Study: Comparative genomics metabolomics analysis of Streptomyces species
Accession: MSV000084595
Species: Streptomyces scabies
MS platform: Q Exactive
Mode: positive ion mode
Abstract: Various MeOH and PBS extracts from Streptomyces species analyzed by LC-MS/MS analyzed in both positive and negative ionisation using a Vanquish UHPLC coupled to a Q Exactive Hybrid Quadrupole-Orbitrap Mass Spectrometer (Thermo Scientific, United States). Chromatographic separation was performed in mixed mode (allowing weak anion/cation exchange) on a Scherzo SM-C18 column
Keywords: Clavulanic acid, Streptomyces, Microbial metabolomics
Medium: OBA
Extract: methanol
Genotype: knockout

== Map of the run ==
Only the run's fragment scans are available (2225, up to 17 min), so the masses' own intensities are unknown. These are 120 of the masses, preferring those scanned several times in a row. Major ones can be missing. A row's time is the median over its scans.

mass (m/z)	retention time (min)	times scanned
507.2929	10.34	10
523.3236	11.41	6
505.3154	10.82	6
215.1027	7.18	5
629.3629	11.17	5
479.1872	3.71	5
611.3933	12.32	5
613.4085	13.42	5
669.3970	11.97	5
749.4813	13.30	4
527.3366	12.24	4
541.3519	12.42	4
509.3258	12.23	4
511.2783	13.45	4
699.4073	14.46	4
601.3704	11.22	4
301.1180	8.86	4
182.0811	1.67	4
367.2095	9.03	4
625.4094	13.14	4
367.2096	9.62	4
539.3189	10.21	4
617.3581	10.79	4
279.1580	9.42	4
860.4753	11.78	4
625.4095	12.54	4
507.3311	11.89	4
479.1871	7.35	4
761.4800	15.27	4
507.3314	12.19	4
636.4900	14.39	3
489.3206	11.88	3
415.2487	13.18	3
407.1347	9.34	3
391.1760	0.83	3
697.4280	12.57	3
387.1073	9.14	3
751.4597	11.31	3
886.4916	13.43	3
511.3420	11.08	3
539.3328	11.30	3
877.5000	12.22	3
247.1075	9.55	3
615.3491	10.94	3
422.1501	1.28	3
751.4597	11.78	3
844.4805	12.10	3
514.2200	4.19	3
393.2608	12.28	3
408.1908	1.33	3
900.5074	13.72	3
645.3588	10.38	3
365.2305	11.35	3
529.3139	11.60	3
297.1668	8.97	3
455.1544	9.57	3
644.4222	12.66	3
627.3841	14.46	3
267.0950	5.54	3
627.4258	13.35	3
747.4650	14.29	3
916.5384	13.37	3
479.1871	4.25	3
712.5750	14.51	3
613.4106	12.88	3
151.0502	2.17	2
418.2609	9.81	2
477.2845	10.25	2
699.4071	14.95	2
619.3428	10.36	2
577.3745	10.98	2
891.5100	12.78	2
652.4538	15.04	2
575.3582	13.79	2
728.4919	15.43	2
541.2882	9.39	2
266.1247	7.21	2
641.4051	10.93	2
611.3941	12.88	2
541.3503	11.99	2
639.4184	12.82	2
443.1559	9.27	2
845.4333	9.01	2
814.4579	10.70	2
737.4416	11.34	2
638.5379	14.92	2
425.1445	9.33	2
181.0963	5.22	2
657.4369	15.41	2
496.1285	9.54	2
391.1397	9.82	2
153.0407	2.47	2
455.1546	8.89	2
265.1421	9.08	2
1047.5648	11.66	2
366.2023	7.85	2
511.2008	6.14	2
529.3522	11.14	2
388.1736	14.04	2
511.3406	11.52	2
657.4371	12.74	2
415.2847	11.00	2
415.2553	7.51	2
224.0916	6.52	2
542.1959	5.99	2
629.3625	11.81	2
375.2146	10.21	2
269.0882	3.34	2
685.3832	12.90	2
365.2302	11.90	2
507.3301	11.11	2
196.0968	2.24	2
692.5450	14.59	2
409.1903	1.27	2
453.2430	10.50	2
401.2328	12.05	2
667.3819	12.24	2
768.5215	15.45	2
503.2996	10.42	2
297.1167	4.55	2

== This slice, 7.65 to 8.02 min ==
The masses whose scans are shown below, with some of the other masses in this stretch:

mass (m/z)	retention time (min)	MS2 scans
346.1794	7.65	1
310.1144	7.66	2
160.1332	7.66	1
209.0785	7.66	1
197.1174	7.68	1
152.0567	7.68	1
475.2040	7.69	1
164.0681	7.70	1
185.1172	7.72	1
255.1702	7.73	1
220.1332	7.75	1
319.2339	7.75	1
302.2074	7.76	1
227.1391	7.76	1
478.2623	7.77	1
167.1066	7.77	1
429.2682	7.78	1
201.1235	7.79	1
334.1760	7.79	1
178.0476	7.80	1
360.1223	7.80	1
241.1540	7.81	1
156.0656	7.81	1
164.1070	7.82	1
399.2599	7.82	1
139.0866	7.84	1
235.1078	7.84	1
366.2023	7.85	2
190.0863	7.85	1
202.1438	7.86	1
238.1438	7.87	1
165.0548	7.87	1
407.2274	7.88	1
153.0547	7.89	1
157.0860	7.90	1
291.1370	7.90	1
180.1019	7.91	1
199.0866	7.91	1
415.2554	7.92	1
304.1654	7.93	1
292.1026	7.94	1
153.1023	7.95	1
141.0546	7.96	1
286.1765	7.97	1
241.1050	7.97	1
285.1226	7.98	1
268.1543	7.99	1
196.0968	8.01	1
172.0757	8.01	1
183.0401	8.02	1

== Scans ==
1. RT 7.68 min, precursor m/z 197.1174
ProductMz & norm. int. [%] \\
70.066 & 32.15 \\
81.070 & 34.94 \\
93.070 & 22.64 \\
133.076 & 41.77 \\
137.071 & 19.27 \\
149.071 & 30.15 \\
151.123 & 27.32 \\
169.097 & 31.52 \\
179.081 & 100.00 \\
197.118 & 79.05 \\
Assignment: Fragments with one fitting formula: 169.097 C8H13N2O2+, 151.123 C9H15N2+, 137.071 C7H9N2O+, 93.070 C7H9+, 81.070 C6H9+. No confident formula. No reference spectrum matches.

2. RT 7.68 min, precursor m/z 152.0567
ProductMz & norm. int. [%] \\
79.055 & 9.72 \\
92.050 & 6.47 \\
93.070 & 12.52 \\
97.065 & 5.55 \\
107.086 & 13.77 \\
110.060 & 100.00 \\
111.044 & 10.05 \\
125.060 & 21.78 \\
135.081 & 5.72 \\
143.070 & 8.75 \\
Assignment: Tentative composition C5H6N5O+. This spectrum alone may not be enough to confirm it. Some main peaks are unassigned, so the spectrum may be mixed.

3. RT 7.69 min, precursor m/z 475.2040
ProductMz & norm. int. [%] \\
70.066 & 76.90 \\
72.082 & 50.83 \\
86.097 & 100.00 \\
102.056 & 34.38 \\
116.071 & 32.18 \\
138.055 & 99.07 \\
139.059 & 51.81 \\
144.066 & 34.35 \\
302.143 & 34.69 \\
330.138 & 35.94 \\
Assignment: Tentatively (NAM)-Aq, CC(=O)NC1C(O)OC(CO)C(O)C1OC(C)C(=O)NC(C)C(=O)NC(CCC(=O)O)C(N)=O or a related isomer (C19H32N4O11, [M+H-H2O]+).
Peaks:
- 144.066 C6H10NO3+
- 138.055 C7H8NO2+
- 116.071 C5H10NO2+
- 102.056 C4H8NO2+
- 86.097 C5H12N+
- 72.082 C4H10N+
- 70.066 C4H8N+

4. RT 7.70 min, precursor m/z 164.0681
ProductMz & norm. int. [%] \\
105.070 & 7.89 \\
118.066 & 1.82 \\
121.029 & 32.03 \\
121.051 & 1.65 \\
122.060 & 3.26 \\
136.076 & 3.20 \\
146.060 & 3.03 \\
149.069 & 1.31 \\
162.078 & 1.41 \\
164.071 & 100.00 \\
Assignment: Fragments with one fitting formula: 122.060 C7H8NO+, 121.051 C5H5N4+. No confident formula. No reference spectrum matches.

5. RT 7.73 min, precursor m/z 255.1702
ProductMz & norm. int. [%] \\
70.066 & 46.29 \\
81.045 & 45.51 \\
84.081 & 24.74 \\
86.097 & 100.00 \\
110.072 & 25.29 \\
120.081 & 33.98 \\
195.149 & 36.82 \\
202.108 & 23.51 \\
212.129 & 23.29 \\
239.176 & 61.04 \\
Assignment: The ion is C13H23N2O3+. Another ion of the same compound would help confirm this.
Peaks:
- 212.129 C11H18NO3+ loss of C2H5N
- 195.149 C11H19N2O+ loss of C2H4O2
- 120.081 C8H10N+
- 86.097 C5H12N+
- 84.081 C5H10N+
- 81.045 C4H5N2+
- 70.066 C4H8N+

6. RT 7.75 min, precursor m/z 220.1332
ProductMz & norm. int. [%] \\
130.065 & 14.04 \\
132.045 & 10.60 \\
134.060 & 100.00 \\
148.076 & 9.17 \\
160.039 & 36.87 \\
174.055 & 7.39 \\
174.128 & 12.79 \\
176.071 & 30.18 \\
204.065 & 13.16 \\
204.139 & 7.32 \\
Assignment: Ion C13H18NO2+, likely [M+H]+ of C13H17NO2; structure open.
Peaks:
- 176.071 C10H10NO2+ loss of C3H8
- 174.128 C12H16N+ loss of CH2O2
- 148.076 C9H10NO+ loss of C4H8O
- 134.060 C8H8NO+ loss of C5H10O
- 132.045 C8H6NO+ loss of C5H12O
- 130.065 C9H8N+ loss of C4H10O2

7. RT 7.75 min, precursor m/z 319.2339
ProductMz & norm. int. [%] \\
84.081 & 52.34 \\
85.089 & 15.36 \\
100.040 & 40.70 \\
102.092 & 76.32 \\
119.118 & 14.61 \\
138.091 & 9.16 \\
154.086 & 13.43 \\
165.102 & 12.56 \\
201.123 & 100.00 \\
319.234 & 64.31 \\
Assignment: Ion C14H31N4O4+, likely [M+H]+ of C14H30N4O4; structure open.
Candidates for C14H30N4O4 [M+H]+, with the chance of each:
- NCCCCCN(O)C(=O)CCC(=O)NCCCCCNO (in silico) 0.17
- NCCCCCN(O)C(=O)CCC(=O)N(O)CCCCCN (in silico) 0.04
- other 0.79
Peaks:
- 319.234 precursor
- 201.123 C9H17N2O3+
- 165.102 C9H13N2O+
- 154.086 C8H12NO2+
- 138.091 C8H12NO+
- 119.118 C5H15N2O+
- 102.092 C5H12NO+
- 100.040 C4H6NO2+
- 84.081 C5H10N+

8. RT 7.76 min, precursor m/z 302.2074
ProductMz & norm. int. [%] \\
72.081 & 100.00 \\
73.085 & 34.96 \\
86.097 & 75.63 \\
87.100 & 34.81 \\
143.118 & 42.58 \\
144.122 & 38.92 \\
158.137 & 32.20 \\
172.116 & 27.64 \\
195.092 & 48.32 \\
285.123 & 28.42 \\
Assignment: Ion C14H28N3O4+, likely [M+H]+ of C14H27N3O4; structure open.
Peaks:
- 143.118 C7H15N2O+
- 86.097 C5H12N+
- 72.081 C4H10N+

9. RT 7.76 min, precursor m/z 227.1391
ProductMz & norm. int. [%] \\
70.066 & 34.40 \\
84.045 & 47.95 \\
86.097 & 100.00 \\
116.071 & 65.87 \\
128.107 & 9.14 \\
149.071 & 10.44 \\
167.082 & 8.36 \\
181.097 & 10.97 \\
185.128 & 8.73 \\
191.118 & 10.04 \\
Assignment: Ion C11H19N2O3+, likely [M+H]+ of C11H18N2O3; structure open.
Peaks:
- 191.118 C11H15N2O+ loss of 2 H2O
- 185.128 C9H17N2O2+ loss of C2H2O
- 181.097 C9H13N2O2+ loss of C2H6O
- 167.082 C8H11N2O2+ loss of C3H8O
- 149.071 C8H9N2O+
- 128.107 C7H14NO+ loss of C4H5NO2
- 116.071 C5H10NO2+
- 86.097 C5H12N+
- 84.045 C4H6NO+
- 70.066 C4H8N+

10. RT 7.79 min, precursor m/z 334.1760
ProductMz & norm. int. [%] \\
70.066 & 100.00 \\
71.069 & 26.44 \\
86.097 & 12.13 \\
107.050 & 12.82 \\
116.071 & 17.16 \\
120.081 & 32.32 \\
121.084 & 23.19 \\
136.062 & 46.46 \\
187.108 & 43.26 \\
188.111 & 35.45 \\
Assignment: Ion C17H24N3O4+, likely [M+H]+ of C17H23N3O4; structure open.
Peaks:
- 187.108 C8H15N2O3+
- 120.081 C8H10N+
- 116.071 C5H10NO2+
- 107.050 C7H7O+
- 86.097 C5H12N+
- 70.066 C4H8N+

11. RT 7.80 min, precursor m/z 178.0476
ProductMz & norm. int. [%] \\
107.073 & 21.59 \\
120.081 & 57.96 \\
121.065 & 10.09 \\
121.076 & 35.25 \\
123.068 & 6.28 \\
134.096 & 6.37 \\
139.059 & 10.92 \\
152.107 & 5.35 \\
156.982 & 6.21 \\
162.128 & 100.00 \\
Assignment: The ion is C7H9NNaO3+. Another ion of the same compound would help confirm this. Some main peaks are unassigned, so the spectrum may be mixed.

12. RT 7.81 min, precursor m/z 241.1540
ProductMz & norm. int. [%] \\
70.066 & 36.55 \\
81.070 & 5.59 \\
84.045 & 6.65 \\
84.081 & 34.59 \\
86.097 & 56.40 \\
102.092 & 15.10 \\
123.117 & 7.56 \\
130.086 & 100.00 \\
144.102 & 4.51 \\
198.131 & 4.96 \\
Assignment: Fragments with one fitting formula: 130.086 C6H12NO2+, 123.117 C9H15+, 102.092 C5H12NO+, 86.097 C5H12N+, 84.081 C5H10N+, 84.045 C4H6NO+, 81.070 C6H9+. Commonly read as 86.097 (leucine or isoleucine immonium), 84.081 (lysine or pipecolate immonium), though other structures fit. No confident formula. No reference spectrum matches.

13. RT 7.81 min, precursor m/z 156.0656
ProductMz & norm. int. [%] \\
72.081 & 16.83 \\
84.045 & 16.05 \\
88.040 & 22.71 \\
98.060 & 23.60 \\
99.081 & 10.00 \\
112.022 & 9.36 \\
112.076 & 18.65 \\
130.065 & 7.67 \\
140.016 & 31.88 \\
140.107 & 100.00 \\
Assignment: The ion is C7H10NO3+. Some main peaks are unassigned, so the spectrum may be mixed.

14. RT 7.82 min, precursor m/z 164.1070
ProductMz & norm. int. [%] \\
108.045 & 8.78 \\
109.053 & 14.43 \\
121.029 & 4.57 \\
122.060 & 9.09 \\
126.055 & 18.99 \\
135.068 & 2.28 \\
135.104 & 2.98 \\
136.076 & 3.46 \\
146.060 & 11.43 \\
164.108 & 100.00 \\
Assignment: Tentative composition C10H14NO+.
Peaks:
- 164.108 precursor
- 136.076 C8H10NO+ loss of C2H4
- 135.104 C9H13N+•
- 135.068 C8H9NO+•
- 122.060 C7H8NO+ loss of C3H6
- 109.053 C6H7NO+•
- 108.045 C6H6NO+ loss of C4H8

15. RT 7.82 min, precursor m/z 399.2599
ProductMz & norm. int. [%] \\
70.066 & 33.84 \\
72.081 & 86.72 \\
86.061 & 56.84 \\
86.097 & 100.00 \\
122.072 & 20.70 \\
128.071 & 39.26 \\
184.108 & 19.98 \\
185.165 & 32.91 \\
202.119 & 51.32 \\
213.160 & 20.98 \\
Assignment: Ion C19H35N4O5+, likely [M+H]+ of C19H34N4O5; structure open.
Candidates for C19H34N4O5 [M+H]+, with the chance of each:
- CCCC(NC(=O)C(C)N)C(=O)NC(CC(C)C)C(=O)N1CCCC1C(=O)O (in silico) 0.04
- CC(C)CC(N)C(=O)NC(C(=O)NC(C)C(=O)N1CCCC1C(=O)O)C(C)C (in silico) 0.03
- CCC(C)C(N)C(=O)NC(C(=O)NC(C)C(=O)N1CCCC1C(=O)O)C(C)C (in silico) 0.03
- other 0.90
Peaks:
- 213.160 C11H21N2O2+
- 202.119 C8H16N3O3+
- 185.165 C10H21N2O+
- 184.108 C8H14N3O2+
- 128.071 C6H10NO2+
- 122.072 C6H8N3+
- 86.097 C5H12N+
- 86.061 C4H8NO+
- 72.081 C4H10N+
- 70.066 C4H8N+

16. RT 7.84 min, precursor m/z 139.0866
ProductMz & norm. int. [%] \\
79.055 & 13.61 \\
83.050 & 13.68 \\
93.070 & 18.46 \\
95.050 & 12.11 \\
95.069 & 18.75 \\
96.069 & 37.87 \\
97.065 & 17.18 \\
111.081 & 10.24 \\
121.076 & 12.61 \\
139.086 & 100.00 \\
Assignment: Ion C7H11N2O+, likely [M+H]+ of C7H10N2O; structure open.
Peaks:
- 139.086 precursor
- 121.076 C7H9N2+ loss of H2O
- 97.065 C6H9O+ loss of CH2N2
- 95.050 C6H7O+ loss of CH4N2
- 83.050 C5H7O+ loss of C2H4N2
- 79.055 C6H7+ loss of CH4N2O

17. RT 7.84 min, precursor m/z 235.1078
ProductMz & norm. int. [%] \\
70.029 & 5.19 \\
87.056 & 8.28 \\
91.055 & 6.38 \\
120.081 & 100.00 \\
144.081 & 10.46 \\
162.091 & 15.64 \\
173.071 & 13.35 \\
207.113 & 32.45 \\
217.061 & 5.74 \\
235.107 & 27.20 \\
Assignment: Tentatively CYCLO(-PHE-SER), O=C1NC(Cc2ccccc2)C(=O)NC1CO or a related isomer (C12H14N2O3, [M+H]+). Likely class: Carboxylic acids and derivatives.
Peaks:
- 235.107 precursor
- 207.113 C11H15N2O2+ loss of CO
- 173.071 C10H9N2O+ loss of C2H6O2
- 162.091 C10H12NO+ loss of C2H3NO2
- 144.081 C10H10N+ loss of C2H5NO3
- 120.081 C8H10N+
- 91.055 C7H7+
- 87.056 C3H7N2O+
- 70.029 C3H4NO+

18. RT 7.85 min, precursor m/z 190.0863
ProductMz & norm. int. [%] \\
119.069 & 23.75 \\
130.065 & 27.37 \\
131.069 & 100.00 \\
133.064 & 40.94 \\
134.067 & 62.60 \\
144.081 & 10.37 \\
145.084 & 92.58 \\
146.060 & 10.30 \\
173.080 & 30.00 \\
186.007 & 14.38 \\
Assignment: Ion C11H12NO2+, likely [M+H]+ of C11H11NO2; structure open. Some main peaks are unassigned, so the spectrum may be mixed.

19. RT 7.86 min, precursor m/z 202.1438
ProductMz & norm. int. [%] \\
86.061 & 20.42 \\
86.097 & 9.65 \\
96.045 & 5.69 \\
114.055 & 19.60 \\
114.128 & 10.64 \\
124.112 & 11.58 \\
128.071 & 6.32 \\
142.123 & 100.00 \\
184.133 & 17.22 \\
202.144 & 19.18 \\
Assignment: Ion C10H20NO3+, likely [M+H]+ of C10H19NO3; structure open.
Peaks:
- 202.144 precursor
- 184.133 C10H18NO2+ loss of H2O
- 142.123 C8H16NO+ loss of C2H4O2
- 128.071 C6H10NO2+ loss of C4H10O
- 124.112 C8H14N+ loss of C2H6O3
- 114.128 C7H16N+ loss of C3H4O3
- 114.055 C5H8NO2+ loss of C5H12O
- 96.045 C5H6NO+
- 86.097 C5H12N+
- 86.061 C4H8NO+

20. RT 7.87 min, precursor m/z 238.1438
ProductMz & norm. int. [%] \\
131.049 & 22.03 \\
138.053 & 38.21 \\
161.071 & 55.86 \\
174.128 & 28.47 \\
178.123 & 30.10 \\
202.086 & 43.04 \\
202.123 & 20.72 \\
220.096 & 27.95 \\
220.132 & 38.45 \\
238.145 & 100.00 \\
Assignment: Tentative composition C13H20NO3+.

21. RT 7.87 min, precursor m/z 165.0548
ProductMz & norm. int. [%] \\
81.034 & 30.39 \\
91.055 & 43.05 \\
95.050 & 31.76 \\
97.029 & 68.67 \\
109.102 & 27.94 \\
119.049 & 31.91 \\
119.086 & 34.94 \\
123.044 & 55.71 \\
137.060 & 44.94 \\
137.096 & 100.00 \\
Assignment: The ion is C9H9O3+.
Peaks:
- 137.060 C8H9O2+ loss of CO
- 123.044 C7H7O2+ loss of C2H2O
- 119.049 C8H7O+ loss of CH2O2
- 97.029 C5H5O2+ loss of C4H4O
- 95.050 C6H7O+ loss of C3H2O2
- 91.055 C7H7+ loss of C2H2O3
- 81.034 C5H5O+ loss of C4H4O2

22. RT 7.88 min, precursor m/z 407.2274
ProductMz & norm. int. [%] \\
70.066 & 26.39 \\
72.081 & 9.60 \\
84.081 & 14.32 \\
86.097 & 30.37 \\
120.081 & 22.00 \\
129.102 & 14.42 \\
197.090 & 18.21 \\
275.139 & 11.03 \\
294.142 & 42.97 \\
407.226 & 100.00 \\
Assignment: Ion C18H32N4NaO5+, likely [M+Na]+ of C18H32N4O5; structure open.
Peaks:
- 407.226 precursor
- 294.142 C12H21N3NaO4+
- 275.139 C15H19N2O3+
- 197.090 C7H14N2NaO3+
- 129.102 C6H13N2O+
- 120.081 C8H10N+
- 86.097 C5H12N+
- 84.081 C5H10N+
- 72.081 C4H10N+
- 70.066 C4H8N+

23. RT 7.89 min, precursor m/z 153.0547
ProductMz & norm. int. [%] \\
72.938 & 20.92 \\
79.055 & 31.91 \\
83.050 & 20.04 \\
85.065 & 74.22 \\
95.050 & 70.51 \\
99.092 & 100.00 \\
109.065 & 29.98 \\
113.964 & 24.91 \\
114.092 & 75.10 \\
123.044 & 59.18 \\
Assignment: Ion C8H9O3+, likely [M+H]+ of C8H8O3; structure open. Some main peaks are unassigned, so the spectrum may be mixed.

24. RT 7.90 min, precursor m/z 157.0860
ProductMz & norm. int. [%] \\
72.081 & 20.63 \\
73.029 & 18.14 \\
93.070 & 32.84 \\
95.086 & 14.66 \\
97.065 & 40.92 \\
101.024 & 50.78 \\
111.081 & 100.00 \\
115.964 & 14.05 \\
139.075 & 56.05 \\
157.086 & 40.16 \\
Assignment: Precursor loses H2O to 139.075, CH2O2 to 111.081, C4H8 to 101.024, C2H4O2 to 97.065. Fragments with one fitting formula: 111.081 C7H11O+, 101.024 C4H5O3+, 97.065 C6H9O+, 95.086 C7H11+, 93.070 C7H9+. No confident formula. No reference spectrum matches.

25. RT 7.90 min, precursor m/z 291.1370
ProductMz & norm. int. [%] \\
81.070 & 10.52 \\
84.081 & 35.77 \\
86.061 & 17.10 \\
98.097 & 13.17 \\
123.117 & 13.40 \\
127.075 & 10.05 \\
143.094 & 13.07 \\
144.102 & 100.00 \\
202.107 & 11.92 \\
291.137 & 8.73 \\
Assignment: Ion C12H23N2O4S+, likely [M+H]+ of C12H22N2O4S; structure open.
Peaks:
- 291.137 precursor
- 202.107 C9H16NO4+ loss of C3H7NS
- 144.102 C7H14NO2+
- 127.075 C7H11O2+
- 123.117 C9H15+
- 98.097 C6H12N+
- 86.061 C4H8NO+
- 84.081 C5H10N+
- 81.070 C6H9+

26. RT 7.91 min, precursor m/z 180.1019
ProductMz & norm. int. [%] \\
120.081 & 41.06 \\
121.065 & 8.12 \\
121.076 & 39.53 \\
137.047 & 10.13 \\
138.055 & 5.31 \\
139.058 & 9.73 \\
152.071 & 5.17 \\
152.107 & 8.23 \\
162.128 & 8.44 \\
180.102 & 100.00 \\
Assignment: The ion is C10H14NO2+. May be an in-source fragment.
Peaks:
- 180.102 precursor
- 152.107 C9H14NO+ loss of CO
- 152.071 C8H10NO2+ loss of C2H4
- 138.055 C7H8NO2+ loss of C3H6
- 137.047 C7H7NO2+•
- 121.065 C8H9O+ loss of C2H5NO
- 120.081 C8H10N+ loss of C2H4O2

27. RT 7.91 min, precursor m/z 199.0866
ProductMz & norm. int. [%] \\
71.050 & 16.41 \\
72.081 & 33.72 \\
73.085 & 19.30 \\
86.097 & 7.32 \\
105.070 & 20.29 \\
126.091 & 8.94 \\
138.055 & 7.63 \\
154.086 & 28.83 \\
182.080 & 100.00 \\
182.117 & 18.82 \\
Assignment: The ion is C12H11N2O+. A better scan would help confirm this. Some main peaks are unassigned, so the spectrum may be mixed.

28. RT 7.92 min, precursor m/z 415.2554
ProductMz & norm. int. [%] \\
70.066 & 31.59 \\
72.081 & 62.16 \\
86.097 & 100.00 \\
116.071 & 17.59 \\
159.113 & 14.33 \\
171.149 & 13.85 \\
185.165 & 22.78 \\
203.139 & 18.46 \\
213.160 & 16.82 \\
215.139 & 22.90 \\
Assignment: Ion C19H35N4O6+, likely [M+H]+ of C19H34N4O6; structure open.
Peaks:
- 215.139 C10H19N2O3+
- 213.160 C11H21N2O2+
- 203.139 C9H19N2O3+
- 185.165 C10H21N2O+
- 171.149 C9H19N2O+
- 159.113 C7H15N2O2+
- 116.071 C5H10NO2+
- 86.097 C5H12N+
- 72.081 C4H10N+
- 70.066 C4H8N+

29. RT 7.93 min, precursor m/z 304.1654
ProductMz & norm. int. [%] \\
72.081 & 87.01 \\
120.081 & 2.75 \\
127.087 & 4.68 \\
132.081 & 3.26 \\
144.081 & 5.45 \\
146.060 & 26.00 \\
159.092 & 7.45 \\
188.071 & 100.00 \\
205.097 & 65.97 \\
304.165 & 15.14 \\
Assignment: [M+H]+, C16H21N3O3, CC(C)C(N)C(=O)NC(Cc1c[nH]c2ccccc12)C(=O)O, Val-trp [level 2].
Peaks:
- 304.165 precursor
- 205.097 C11H13N2O2+ loss of C5H9NO
- 188.071 C11H10NO2+
- 159.092 C10H11N2+ tryptophan immonium
- 146.060 C9H8NO+
- 144.081 C10H10N+
- 132.081 C9H10N+
- 127.087 C6H11N2O+
- 120.081 C8H10N+
- 72.081 C4H10N+ valine immonium

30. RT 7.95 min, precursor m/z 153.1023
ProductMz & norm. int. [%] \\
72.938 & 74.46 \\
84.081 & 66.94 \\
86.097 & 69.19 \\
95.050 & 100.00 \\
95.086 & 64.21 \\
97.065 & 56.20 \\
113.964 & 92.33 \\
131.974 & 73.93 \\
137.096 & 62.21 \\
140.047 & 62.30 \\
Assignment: Tentative composition C8H13N2O+. A better scan would help confirm this.
Peaks:
- 97.065 C6H9O+ loss of C2H4N2
- 95.086 C7H11+ loss of CH2N2O
- 95.050 C6H7O+ loss of C2H6N2
- 86.097 C5H12N+ loss of C3HNO
- 84.081 C5H10N+ loss of C3H3NO

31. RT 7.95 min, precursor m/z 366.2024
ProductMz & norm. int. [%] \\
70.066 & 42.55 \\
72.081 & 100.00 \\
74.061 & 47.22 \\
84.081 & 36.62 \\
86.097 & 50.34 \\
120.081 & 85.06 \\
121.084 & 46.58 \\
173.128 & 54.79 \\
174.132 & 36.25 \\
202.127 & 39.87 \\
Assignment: Ion C18H28N3O5+, likely [M+H]+ of C18H27N3O5; structure open.
Candidates for C18H27N3O5 [M+H]+, with the chance of each:
- Val-Thr-Phe, CC(C)C(N)C(=O)NC(C(=O)NC(Cc1ccccc1)C(=O)O)C(C)O 0.08
- Thr-Val-Phe, CC(C)C(NC(=O)C(N)C(C)O)C(=O)NC(Cc1ccccc1)C(=O)O 0.04
- other 0.88
Peaks:
- 173.128 C8H17N2O2+
- 120.081 C8H10N+
- 86.097 C5H12N+
- 84.081 C5H10N+
- 74.061 C3H8NO+
- 72.081 C4H10N+
- 70.066 C4H8N+

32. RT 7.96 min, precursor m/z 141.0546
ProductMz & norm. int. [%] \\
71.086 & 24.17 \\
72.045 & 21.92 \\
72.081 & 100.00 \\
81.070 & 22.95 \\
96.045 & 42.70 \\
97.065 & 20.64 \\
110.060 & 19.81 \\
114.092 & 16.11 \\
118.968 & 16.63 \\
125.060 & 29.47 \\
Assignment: Ion C7H9O3+, likely [M+H]+ of C7H8O3; structure open. Some main peaks are unassigned, so the spectrum may be mixed.

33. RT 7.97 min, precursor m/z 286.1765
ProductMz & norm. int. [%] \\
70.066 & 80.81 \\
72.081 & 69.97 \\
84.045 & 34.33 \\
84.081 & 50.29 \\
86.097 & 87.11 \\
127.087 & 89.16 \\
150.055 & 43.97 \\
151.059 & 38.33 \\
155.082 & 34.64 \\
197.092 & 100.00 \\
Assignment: Tentative formulas, best first: C13H24N3O4+, score 0.80. If right, neutral C13H23N3O4, [M+H]+. Assuming C13H24N3O4+: assigned product ions: 197.092 C9H13N2O3+, 155.082 C7H11N2O2+, 150.055 C8H8NO2+, 127.087 C6H11N2O+, 86.097 C5H12N+, 84.081 C5H10N+, 84.045 C4H6NO+, 72.081 C4H10N+, 70.066 C4H8N+. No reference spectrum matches.

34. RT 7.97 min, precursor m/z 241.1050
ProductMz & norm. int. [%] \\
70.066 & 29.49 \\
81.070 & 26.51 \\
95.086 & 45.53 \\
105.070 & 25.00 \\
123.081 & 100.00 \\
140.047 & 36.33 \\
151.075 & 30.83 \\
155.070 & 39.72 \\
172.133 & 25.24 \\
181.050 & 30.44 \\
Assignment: Fragments with one fitting formula: 155.070 C8H11O3+, 105.070 C8H9+, 95.086 C7H11+, 81.070 C6H9+. No confident formula. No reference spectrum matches.

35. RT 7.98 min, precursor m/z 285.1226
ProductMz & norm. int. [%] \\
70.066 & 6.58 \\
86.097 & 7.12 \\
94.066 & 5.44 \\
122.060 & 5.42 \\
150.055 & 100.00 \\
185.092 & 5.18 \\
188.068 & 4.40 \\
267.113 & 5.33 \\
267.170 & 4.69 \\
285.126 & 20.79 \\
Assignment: Tentative composition C16H17N2O3+. Another ion of the same compound would help confirm this.
Peaks:
- 285.126 precursor
- 267.113 C16H15N2O2+ loss of H2O
- 185.092 C8H13N2O3+
- 150.055 C8H8NO2+
- 122.060 C7H8NO+
- 94.066 C6H8N+
- 70.066 C4H8N+

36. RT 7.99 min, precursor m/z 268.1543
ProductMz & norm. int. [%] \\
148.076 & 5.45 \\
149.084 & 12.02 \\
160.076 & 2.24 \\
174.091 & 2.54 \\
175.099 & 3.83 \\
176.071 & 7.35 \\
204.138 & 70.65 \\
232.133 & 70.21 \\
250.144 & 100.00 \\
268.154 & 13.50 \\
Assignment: Ion C14H22NO4+, likely [M+H]+ of C14H21NO4; structure open.
Peaks:
- 268.154 precursor
- 250.144 C14H20NO3+ loss of H2O
- 232.133 C14H18NO2+ loss of 2 H2O
- 204.138 C13H18NO+ loss of CH2O2 + H2O
- 149.084 C9H11NO+•
- 148.076 C9H10NO+

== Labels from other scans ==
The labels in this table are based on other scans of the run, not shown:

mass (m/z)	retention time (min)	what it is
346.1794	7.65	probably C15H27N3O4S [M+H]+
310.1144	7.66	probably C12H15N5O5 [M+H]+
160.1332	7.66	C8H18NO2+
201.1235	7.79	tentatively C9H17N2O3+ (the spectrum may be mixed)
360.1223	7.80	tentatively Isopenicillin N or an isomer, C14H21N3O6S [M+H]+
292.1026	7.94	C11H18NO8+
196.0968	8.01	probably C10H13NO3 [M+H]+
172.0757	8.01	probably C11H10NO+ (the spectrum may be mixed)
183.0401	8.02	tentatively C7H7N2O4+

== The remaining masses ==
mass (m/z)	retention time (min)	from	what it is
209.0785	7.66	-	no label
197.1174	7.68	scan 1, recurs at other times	no label (perhaps background, or a peak's tail)
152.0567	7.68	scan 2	tentatively C5H6N5O+ (the spectrum may be mixed)
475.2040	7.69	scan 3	tentatively (NAM)-Aq or an isomer, C19H32N4O11 [M+H-H2O]+
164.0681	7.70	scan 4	no label
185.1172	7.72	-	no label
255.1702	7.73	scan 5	probably C13H23N2O3+
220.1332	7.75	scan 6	probably C13H17NO2 [M+H]+
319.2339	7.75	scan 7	probably C14H30N4O4 [M+H]+
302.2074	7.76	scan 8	probably C14H27N3O4 [M+H]+
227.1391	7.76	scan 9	probably C11H18N2O3 [M+H]+
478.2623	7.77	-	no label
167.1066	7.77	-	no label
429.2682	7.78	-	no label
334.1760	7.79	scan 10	probably C17H23N3O4 [M+H]+
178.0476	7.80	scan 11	probably C7H9NNaO3+ (the spectrum may be mixed)
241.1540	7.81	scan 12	no label
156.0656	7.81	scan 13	probably C7H10NO3+ (the spectrum may be mixed)
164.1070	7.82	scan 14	tentatively C10H14NO+
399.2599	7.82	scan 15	probably C19H34N4O5 [M+H]+
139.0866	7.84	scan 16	probably C7H10N2O [M+H]+
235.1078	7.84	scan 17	tentatively CYCLO(-PHE-SER) or an isomer, C12H14N2O3 [M+H]+
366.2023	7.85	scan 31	probably C18H27N3O5 [M+H]+
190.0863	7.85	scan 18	probably C11H11NO2 [M+H]+ (the spectrum may be mixed)
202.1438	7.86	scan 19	probably C10H19NO3 [M+H]+
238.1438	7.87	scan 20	tentatively C13H20NO3+
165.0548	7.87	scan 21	C9H9O3+
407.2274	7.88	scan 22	probably C18H32N4O5 [M+Na]+
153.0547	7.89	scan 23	probably C8H8O3 [M+H]+ (the spectrum may be mixed)
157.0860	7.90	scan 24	no label
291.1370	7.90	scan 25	probably C12H22N2O4S [M+H]+
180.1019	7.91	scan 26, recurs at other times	C10H14NO2+ (perhaps background, or a peak's tail)
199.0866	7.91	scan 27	probably C12H11N2O+ (the spectrum may be mixed)
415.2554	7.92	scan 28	probably C19H34N4O6 [M+H]+
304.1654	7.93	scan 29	putatively Val-trp, C16H21N3O3 [M+H]+
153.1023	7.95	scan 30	tentatively C8H13N2O+
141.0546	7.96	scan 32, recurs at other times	probably C7H8O3 [M+H]+ (the spectrum may be mixed) (perhaps background, or a peak's tail)
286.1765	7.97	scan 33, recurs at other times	no label (perhaps background, or a peak's tail)
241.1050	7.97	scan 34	no label
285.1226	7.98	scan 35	tentatively C16H17N2O3+
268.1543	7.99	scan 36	probably C14H21NO4 [M+H]+